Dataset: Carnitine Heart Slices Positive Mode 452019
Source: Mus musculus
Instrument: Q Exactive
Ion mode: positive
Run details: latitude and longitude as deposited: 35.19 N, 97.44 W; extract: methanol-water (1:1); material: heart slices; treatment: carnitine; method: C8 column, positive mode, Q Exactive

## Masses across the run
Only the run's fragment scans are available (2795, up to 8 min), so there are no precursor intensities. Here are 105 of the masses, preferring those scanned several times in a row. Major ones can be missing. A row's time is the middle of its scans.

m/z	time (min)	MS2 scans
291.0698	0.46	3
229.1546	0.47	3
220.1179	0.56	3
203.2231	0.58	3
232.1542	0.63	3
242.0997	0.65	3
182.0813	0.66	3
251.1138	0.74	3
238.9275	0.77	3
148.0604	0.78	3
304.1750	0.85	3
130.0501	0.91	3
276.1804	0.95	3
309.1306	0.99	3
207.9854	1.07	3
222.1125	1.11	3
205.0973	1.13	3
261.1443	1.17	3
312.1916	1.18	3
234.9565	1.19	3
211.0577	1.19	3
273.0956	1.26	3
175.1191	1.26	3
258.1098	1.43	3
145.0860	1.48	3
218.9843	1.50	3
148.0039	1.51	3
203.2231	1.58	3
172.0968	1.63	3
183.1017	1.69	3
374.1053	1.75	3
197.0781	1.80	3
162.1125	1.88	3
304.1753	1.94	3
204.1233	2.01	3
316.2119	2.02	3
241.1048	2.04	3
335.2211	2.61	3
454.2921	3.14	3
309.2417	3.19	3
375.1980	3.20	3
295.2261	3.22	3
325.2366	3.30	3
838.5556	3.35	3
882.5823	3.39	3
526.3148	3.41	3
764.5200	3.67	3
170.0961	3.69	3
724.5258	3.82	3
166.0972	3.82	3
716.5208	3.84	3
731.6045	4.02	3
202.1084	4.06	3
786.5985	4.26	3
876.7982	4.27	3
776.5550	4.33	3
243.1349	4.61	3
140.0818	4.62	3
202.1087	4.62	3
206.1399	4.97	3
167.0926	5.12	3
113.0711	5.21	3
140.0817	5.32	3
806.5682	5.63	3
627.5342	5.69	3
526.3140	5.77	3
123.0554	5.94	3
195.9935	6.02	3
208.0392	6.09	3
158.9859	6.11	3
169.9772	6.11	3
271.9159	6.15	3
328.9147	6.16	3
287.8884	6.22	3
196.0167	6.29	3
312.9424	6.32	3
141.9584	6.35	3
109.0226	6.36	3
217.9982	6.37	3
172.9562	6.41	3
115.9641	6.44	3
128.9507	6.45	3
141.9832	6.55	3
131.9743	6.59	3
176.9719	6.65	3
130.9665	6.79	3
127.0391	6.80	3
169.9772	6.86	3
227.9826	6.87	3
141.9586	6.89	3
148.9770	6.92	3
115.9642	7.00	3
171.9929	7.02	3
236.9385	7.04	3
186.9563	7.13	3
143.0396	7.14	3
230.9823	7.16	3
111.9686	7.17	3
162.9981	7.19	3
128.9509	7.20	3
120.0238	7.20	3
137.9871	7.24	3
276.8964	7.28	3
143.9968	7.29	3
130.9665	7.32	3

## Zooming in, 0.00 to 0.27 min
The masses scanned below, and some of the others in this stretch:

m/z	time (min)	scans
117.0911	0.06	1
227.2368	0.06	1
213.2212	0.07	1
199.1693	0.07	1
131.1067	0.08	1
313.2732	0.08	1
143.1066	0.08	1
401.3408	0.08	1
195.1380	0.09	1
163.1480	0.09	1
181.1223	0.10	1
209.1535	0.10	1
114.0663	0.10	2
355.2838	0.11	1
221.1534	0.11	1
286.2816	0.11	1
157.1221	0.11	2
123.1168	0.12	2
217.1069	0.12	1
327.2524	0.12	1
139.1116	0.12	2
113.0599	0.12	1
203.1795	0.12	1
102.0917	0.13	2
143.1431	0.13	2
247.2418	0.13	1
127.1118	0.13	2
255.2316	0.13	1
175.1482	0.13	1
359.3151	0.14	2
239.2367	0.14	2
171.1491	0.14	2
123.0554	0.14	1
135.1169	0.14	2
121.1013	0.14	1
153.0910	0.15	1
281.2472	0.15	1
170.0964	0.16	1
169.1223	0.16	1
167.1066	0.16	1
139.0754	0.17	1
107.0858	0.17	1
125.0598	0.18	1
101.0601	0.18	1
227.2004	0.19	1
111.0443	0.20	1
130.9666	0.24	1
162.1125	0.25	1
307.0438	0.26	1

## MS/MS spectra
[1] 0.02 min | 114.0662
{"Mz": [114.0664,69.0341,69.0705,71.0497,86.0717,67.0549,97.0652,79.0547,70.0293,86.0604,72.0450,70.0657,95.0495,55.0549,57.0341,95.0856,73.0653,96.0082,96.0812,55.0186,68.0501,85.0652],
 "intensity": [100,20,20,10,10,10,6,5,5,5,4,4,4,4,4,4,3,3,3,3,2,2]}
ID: Likely formula C4H7N3O ([M+H]+, ion C4H8N3O+).

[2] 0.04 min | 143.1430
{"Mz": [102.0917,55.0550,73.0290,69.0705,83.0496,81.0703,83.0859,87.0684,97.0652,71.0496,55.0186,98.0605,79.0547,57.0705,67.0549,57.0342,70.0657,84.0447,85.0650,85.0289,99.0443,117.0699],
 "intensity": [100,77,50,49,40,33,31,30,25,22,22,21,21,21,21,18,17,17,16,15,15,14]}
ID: By mass alone: 85.0650 C5H9O+, 83.0859 C6H11+, 71.0496 C4H7O+, 70.0657 C4H8N+, 69.0705 C5H9+, 57.0705 C4H9+, 57.0342 C3H5O+, 55.0550 C4H7+. Possible markers: 70.0657 (proline immonium). No confident formula. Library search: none.

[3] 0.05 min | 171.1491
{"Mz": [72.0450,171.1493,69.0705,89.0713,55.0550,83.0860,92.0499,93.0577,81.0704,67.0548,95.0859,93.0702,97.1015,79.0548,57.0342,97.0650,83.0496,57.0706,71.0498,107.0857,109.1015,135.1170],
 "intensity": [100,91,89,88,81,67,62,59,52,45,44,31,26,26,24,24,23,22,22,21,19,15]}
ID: Tentative composition C9H19N2O+.
Peaks:
55.0550 = C4H7+
57.0342 = C3H5O+
57.0706 = C4H9+
67.0548 = C5H7+
69.0705 = C5H9+
71.0498 = C4H7O+
72.0450 = C3H6NO+ (C6H13N lost)
79.0548 = C6H7+
81.0704 = C6H9+ (C3H10N2O lost)
83.0496 = C5H7O+ (C4H12N2 lost)
83.0860 = C6H11+ (C3H8N2O lost)
89.0713 = C3H9N2O+ (C6H10 lost)
92.0499 = C6H6N+
93.0577 = C6H7N+•
93.0702 = C7H9+
95.0859 = C7H11+ (C2H8N2O lost)
97.0650 = C6H9O+ (C3H10N2 lost)
97.1015 = C7H13+ (C2H6N2O lost)
107.0857 = C8H11+
109.1015 = C8H13+ (CH6N2O lost)
171.1493 = precursor

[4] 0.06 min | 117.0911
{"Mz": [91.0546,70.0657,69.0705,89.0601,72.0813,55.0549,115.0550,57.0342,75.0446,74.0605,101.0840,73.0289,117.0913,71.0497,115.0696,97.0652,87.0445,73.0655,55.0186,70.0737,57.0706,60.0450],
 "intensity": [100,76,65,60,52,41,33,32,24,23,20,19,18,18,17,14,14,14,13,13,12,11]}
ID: Neutral losses: C2H4 to 89.0601, C3H6 to 75.0446, C2H6O to 71.0497, C2H4O2 to 57.0706. By mass alone: 89.0601 C4H9O2+, 87.0445 C4H7O2+, 75.0446 C3H7O2+, 74.0605 C3H8NO+, 73.0655 C4H9O+, 73.0289 C3H5O2+, 72.0813 C4H10N+, 71.0497 C4H7O+, 70.0657 C4H8N+, 69.0705 C5H9+, 60.0450 C2H6NO+, 57.0706 C4H9+, 57.0342 C3H5O+, 55.0549 C4H7+. Possible markers: 89.0601 (polyethylene glycol unit), 70.0657 (proline immonium). No confident formula. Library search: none.

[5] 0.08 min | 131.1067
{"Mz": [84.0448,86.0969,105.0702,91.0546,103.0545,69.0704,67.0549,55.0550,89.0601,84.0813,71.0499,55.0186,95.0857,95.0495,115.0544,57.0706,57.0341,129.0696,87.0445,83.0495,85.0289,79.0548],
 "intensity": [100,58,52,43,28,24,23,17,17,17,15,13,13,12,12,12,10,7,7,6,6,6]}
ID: Neutral losses: 2 H2O to 95.0857, C3H6 to 89.0601. By mass alone: 89.0601 C4H9O2+, 87.0445 C4H7O2+, 86.0969 C5H12N+, 84.0813 C5H10N+, 71.0499 C4H7O+, 69.0704 C5H9+, 57.0706 C4H9+, 57.0341 C3H5O+, 55.0550 C4H7+. Possible markers: 89.0601 (polyethylene glycol unit), 86.0969 (leucine or isoleucine immonium), 84.0813 (lysine or pipecolate immonium). No confident formula. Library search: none.

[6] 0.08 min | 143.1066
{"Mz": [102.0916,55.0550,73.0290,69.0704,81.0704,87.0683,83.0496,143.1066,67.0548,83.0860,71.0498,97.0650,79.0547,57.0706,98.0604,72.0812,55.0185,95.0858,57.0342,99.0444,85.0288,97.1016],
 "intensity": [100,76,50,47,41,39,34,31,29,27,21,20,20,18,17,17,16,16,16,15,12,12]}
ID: Neutral losses: CH2O2 to 97.1016, C2H6O to 97.0650, C2H4O2 to 83.0860. By mass alone: 102.0916 C5H12NO+, 99.0444 C5H7O2+, 98.0604 C5H8NO+, 97.1016 C7H13+, 97.0650 C6H9O+, 95.0858 C7H11+, 85.0288 C4H5O2+, 83.0860 C6H11+, 83.0496 C5H7O+, 81.0704 C6H9+, 73.0290 C3H5O2+, 72.0812 C4H10N+, 71.0498 C4H7O+, 69.0704 C5H9+, 67.0548 C5H7+, 57.0706 C4H9+, 57.0342 C3H5O+, 55.0550 C4H7+, 55.0185 C3H3O+. No confident formula. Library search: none.

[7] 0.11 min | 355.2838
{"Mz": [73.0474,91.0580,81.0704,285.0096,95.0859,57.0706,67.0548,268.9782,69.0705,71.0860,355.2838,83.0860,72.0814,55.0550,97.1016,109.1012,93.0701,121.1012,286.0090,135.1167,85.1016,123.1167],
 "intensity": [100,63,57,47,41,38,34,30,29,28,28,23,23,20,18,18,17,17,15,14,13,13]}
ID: Likely formula C21H38O4 ([M+H]+, ion C21H39O4+).
Peaks:
55.0550 = C4H7+
57.0706 = C4H9+
67.0548 = C5H7+
69.0705 = C5H9+
71.0860 = C5H11+
81.0704 = C6H9+
83.0860 = C6H11+
85.1016 = C6H13+
93.0701 = C7H9+
95.0859 = C7H11+
97.1016 = C7H13+
109.1012 = C8H13+
121.1012 = C9H13+
123.1167 = C9H15+
135.1167 = C10H15+
355.2838 = precursor

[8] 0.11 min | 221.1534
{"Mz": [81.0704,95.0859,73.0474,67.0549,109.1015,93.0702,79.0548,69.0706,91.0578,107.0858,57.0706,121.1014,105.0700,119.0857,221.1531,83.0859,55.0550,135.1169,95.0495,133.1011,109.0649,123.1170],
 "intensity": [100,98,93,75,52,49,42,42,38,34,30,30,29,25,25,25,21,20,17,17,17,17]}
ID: Ion formula C14H21O2+; adduct and structure open.
Peaks:
55.0550 = C4H7+
57.0706 = C4H9+
67.0549 = C5H7+
69.0706 = C5H9+
79.0548 = C6H7+
81.0704 = C6H9+
83.0859 = C6H11+
93.0702 = C7H9+
95.0495 = C6H7O+
95.0859 = C7H11+
105.0700 = C8H9+
107.0858 = C8H11+
109.0649 = C7H9O+
109.1015 = C8H13+
119.0857 = C9H11+
121.1014 = C9H13+
123.1170 = C9H15+ (C5H6O2 lost)
133.1011 = C10H13+ (C4H8O2 lost)
135.1169 = C10H15+ (C4H6O2 lost)
221.1531 = precursor

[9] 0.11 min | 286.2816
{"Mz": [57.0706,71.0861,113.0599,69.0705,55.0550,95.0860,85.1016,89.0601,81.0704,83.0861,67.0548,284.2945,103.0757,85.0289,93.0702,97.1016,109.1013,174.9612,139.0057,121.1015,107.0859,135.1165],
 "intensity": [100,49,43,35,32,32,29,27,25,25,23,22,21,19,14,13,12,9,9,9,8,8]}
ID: By mass alone: 85.1016 C6H13+, 85.0289 C4H5O2+, 83.0861 C6H11+, 81.0704 C6H9+, 71.0861 C5H11+, 69.0705 C5H9+, 67.0548 C5H7+, 57.0706 C4H9+, 55.0550 C4H7+. No confident formula. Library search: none.

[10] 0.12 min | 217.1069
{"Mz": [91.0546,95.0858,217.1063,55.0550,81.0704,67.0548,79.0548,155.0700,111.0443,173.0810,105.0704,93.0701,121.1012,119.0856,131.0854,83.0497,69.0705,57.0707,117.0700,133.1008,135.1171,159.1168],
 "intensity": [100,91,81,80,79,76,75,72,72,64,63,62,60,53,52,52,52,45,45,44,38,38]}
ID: [M+H]+ of C10H16O5; a weak lead is Lactone G (AA-DEG), O=C1CCCCC(=O)OCCOCCO1 or something close to it. This scan alone may not settle the call.
Chance of each structure:
Lactone G (AA-DEG), O=C1CCCCC(=O)OCCOCCO1 as [M+H]+ (0.25)
bis(2-hydroxyethyl) hexanedioate, O=C(CCCCC(=O)OCCO)OCCO as [M+H-H2O]+ (0.11)
not listed (0.64)
Peaks:
55.0550 = C4H7+
57.0707 = C4H9+
67.0548 = C5H7+
69.0705 = C5H9+
79.0548 = C6H7+
81.0704 = C6H9+
83.0497 = C5H7O+
91.0546 = C7H7+
93.0701 = C7H9+
95.0858 = C7H11+
105.0704 = C8H9+
111.0443 = C6H7O2+
117.0700 = C9H9+
119.0856 = C9H11+
121.1012 = C9H13+ (CH4O5 lost)
155.0700 = C8H11O3+ (C2H6O2 lost)
173.0810 = C8H13O4+ (C2H4O lost)
217.1063 = precursor

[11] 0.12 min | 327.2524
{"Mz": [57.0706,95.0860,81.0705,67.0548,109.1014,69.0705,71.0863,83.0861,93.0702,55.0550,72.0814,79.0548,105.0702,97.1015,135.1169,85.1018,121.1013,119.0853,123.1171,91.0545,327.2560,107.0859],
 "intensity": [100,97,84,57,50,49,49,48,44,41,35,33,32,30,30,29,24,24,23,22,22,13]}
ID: Ion formula C19H35O4+; adduct and structure open.
Peaks:
55.0550 = C4H7+
57.0706 = C4H9+
67.0548 = C5H7+
69.0705 = C5H9+
71.0863 = C5H11+
79.0548 = C6H7+
81.0705 = C6H9+
83.0861 = C6H11+
85.1018 = C6H13+
91.0545 = C7H7+
93.0702 = C7H9+
95.0860 = C7H11+
97.1015 = C7H13+
105.0702 = C8H9+
107.0859 = C8H11+
109.1014 = C8H13+
119.0853 = C9H11+
121.1013 = C9H13+
123.1171 = C9H15+
135.1169 = C10H15+
327.2560 = precursor

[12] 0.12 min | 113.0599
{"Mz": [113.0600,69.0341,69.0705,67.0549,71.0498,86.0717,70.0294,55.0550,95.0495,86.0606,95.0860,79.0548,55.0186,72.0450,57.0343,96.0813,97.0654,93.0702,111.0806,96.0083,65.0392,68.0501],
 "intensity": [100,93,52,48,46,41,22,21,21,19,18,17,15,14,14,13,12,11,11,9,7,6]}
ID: Tentative composition C6H9O2+.
Peaks:
55.0186 = C3H3O+ (C3H6O lost)
55.0550 = C4H7+ (C2H2O2 lost)
57.0343 = C3H5O+ (C3H4O lost)
65.0392 = C5H5+ (CH4O2 lost)
67.0549 = C5H7+ (CH2O2 lost)
69.0341 = C4H5O+ (C2H4O lost)
69.0705 = C5H9+ (CO2 lost)
71.0498 = C4H7O+ (C2H2O lost)
95.0495 = C6H7O+ (H2O lost)
113.0600 = precursor

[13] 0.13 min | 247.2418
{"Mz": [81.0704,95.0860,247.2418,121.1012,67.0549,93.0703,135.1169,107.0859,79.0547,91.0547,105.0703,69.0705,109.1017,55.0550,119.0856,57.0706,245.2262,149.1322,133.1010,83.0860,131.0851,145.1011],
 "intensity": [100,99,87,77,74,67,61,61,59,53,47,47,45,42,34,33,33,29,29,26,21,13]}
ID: Ion formula C18H31+; adduct and structure open.
Peaks:
55.0550 = C4H7+
57.0706 = C4H9+
67.0549 = C5H7+
69.0705 = C5H9+
79.0547 = C6H7+
81.0704 = C6H9+
83.0860 = C6H11+
91.0547 = C7H7+
93.0703 = C7H9+
95.0860 = C7H11+
105.0703 = C8H9+
107.0859 = C8H11+
109.1017 = C8H13+
119.0856 = C9H11+
121.1012 = C9H13+
133.1010 = C10H13+
135.1169 = C10H15+
149.1322 = C11H17+ (C7H14 lost)
247.2418 = precursor

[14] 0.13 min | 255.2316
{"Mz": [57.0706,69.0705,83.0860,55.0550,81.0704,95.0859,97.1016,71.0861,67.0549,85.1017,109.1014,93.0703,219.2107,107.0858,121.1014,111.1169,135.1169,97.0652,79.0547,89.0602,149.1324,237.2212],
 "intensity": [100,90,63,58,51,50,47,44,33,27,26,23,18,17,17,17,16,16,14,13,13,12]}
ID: Ion formula C16H31O2+; adduct and structure open. Likely class: Fatty Acyls.
Peaks:
55.0550 = C4H7+
57.0706 = C4H9+
67.0549 = C5H7+
69.0705 = C5H9+
71.0861 = C5H11+
79.0547 = C6H7+
81.0704 = C6H9+
83.0860 = C6H11+
85.1017 = C6H13+
93.0703 = C7H9+
95.0859 = C7H11+
97.0652 = C6H9O+
97.1016 = C7H13+
107.0858 = C8H11+
109.1014 = C8H13+
111.1169 = C8H15+
121.1014 = C9H13+
135.1169 = C10H15+
219.2107 = C16H27+ (2 H2O lost)
237.2212 = C16H29O+ (H2O lost)

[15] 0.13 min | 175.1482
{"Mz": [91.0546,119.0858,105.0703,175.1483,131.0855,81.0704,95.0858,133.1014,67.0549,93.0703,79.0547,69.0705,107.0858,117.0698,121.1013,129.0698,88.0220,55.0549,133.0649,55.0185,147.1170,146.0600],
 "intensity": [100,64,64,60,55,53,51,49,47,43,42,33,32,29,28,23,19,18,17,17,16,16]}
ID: Ion formula C13H19+; adduct and structure open.
Peaks:
55.0549 = C4H7+
67.0549 = C5H7+
69.0705 = C5H9+
79.0547 = C6H7+ (C7H12 lost)
81.0704 = C6H9+ (C7H10 lost)
91.0546 = C7H7+ (C6H12 lost)
93.0703 = C7H9+ (C6H10 lost)
95.0858 = C7H11+ (C6H8 lost)
105.0703 = C8H9+ (C5H10 lost)
107.0858 = C8H11+ (C5H8 lost)
117.0698 = C9H9+ (C4H10 lost)
119.0858 = C9H11+ (C4H8 lost)
121.1013 = C9H13+ (C4H6 lost)
131.0855 = C10H11+ (C3H8 lost)
133.1014 = C10H13+ (C3H6 lost)
147.1170 = C11H15+ (C2H4 lost)
175.1483 = precursor

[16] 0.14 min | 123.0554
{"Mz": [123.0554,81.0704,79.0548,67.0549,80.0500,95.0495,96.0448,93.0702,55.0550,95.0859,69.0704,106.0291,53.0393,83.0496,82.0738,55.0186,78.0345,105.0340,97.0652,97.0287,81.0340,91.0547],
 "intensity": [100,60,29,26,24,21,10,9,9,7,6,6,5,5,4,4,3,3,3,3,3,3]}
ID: Ion formula C6H7N2O+; adduct and structure open.

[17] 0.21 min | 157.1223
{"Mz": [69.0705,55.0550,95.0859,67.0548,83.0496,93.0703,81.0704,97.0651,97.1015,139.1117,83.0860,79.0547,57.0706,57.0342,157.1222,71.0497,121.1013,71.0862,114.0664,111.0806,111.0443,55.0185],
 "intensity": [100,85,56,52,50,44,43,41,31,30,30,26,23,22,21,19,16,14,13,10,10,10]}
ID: Likely formula C9H16O2 ([M+H]+, ion C9H17O2+). Likely class: Lactones.
Chance of each structure for C9H16O2 [M+H]+:
Hept-trans-2-en-1-yl acetate, CCCCC=CCOC(C)=O (0.07)
hex-2-en-1-yl propanoate, CCCC=CCOC(=O)CC (0.06)
Delta-nonalactone, CCCCC1CCCC(=O)O1 (0.04)
Allyl hexanoate, C=CCOC(=O)CCCCC (0.03)
not listed (0.80)
Peaks:
55.0185 = C3H3O+
55.0550 = C4H7+
57.0342 = C3H5O+
57.0706 = C4H9+
67.0548 = C5H7+ (C4H10O2 lost)
69.0705 = C5H9+ (C4H8O2 lost)
71.0497 = C4H7O+ (C5H10O lost)
71.0862 = C5H11+ (C4H6O2 lost)
79.0547 = C6H7+
81.0704 = C6H9+ (C3H8O2 lost)
83.0496 = C5H7O+ (C4H10O lost)
83.0860 = C6H11+ (C3H6O2 lost)
93.0703 = C7H9+
95.0859 = C7H11+ (C2H6O2 lost)
97.0651 = C6H9O+ (C3H8O lost)
97.1015 = C7H13+ (C2H4O2 lost)
111.0806 = C7H11O+ (C2H6O lost)
121.1013 = C9H13+ (2 H2O lost)
139.1117 = C9H15O+ (H2O lost)
157.1222 = precursor

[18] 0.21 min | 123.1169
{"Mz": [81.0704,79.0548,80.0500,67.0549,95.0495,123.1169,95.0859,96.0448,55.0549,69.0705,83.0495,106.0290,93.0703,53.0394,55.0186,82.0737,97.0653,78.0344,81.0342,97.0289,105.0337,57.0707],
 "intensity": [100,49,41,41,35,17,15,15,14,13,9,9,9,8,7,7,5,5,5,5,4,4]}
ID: Ion formula C9H15+; adduct and structure open.
Peaks:
53.0394 = C4H5+ (C5H10 lost)
55.0549 = C4H7+ (C5H8 lost)
67.0549 = C5H7+ (C4H8 lost)
69.0705 = C5H9+ (C4H6 lost)
79.0548 = C6H7+ (C3H8 lost)
81.0704 = C6H9+ (C3H6 lost)
93.0703 = C7H9+ (C2H6 lost)
95.0859 = C7H11+ (C2H4 lost)
123.1169 = precursor

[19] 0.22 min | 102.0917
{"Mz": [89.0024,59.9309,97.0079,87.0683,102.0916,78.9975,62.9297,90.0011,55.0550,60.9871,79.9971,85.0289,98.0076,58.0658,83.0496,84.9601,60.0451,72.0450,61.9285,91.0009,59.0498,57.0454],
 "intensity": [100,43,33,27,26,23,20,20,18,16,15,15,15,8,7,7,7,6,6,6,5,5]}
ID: Tentative composition C5H12NO+. Possibly formed in the source. Much of the strong signal is not assigned to this ion.

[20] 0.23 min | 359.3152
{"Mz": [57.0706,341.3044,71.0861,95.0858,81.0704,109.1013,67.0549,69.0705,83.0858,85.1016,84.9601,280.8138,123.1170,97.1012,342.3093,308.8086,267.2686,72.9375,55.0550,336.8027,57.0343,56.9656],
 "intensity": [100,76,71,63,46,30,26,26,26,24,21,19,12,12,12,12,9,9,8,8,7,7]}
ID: C21H42O4, [M+H]+: MG 18:0 or an isomer (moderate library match). Compound class: monoacylglycerol.
Peaks:
55.0550 = C4H7+
57.0343 = C3H5O+
57.0706 = C4H9+
67.0549 = C5H7+
69.0705 = C5H9+
71.0861 = C5H11+
81.0704 = C6H9+
83.0858 = C6H11+
85.1016 = C6H13+
95.0858 = C7H11+
97.1012 = C7H13+
109.1013 = C8H13+
123.1170 = C9H15+
267.2686 = C18H35O+ (C3H8O3 lost)
341.3044 = C21H41O3+ (H2O lost)

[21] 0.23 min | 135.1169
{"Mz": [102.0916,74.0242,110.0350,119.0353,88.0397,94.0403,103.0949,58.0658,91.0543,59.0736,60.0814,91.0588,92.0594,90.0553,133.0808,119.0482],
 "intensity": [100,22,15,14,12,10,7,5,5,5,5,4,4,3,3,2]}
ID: Ion formula C10H15+; adduct and structure open. This scan alone may not settle the call. Much of the strong signal is not assigned to this ion.

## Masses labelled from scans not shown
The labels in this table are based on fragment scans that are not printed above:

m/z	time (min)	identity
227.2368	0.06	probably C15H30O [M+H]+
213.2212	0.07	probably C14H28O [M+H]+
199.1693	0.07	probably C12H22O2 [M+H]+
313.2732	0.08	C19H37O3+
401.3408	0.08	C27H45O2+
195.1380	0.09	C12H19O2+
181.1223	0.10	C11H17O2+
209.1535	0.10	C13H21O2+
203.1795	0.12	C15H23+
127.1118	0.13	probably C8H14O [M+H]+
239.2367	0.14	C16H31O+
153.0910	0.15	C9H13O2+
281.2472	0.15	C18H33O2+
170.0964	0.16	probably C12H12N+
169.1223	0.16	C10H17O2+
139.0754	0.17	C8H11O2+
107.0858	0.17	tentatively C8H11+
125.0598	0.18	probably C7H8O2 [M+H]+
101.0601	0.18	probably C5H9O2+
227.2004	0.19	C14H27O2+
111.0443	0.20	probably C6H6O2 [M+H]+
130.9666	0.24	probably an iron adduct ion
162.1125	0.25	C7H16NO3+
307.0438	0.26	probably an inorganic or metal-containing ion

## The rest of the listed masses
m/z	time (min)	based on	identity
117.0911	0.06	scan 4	not assigned
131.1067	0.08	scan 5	not assigned
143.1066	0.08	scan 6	not assigned
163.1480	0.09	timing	probably [M+H-2H2O]+ of the molecule that gives 199.1693 (C12H22O2)
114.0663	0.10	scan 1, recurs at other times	probably C4H7N3O [M+H]+ (perhaps background, or a peak's tail)
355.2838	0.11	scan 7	probably C21H38O4 [M+H]+
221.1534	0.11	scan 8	C14H21O2+
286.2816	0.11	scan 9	not assigned
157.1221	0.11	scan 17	probably C9H16O2 [M+H]+
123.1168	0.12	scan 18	C9H15+
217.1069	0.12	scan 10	tentatively Lactone G (AA-DEG) or an isomer, C10H16O5 [M+H]+, usually a lab contaminant
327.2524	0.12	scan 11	C19H35O4+
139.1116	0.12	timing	probably [M+H-H2O]+ of the molecule that gives 157.1221 (C9H16O2)
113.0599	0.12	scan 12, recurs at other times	tentatively C6H9O2+ (perhaps background, or a peak's tail)
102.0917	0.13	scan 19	tentatively C5H12NO+ (the spectrum may be mixed)
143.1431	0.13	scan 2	not assigned
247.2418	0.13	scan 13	C18H31+
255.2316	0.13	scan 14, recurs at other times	C16H31O2+ (perhaps background, or a peak's tail)
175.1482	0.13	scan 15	C13H19+
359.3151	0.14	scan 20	tentatively MG 18:0 or an isomer, C21H42O4 [M+H]+
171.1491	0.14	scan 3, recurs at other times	tentatively C9H19N2O+ (perhaps background, or a peak's tail)
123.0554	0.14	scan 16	probably C6H7N2O+
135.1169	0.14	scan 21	probably C10H15+ (the spectrum may be mixed)
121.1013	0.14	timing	probably [M+H-2H2O]+ of the molecule that gives 157.1221 (C9H16O2)
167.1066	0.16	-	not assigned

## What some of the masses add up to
- At 0.07 min, 2 masses probably come from one molecule, C12H22O2: 199.1693 [M+H]+ and 163.1480 [M+H-2H2O]+.
- At 0.11 min, 3 masses probably come from one molecule, C9H16O2: 157.1221 [M+H]+, 139.1116 [M+H-H2O]+ and 121.1013 [M+H-2H2O]+.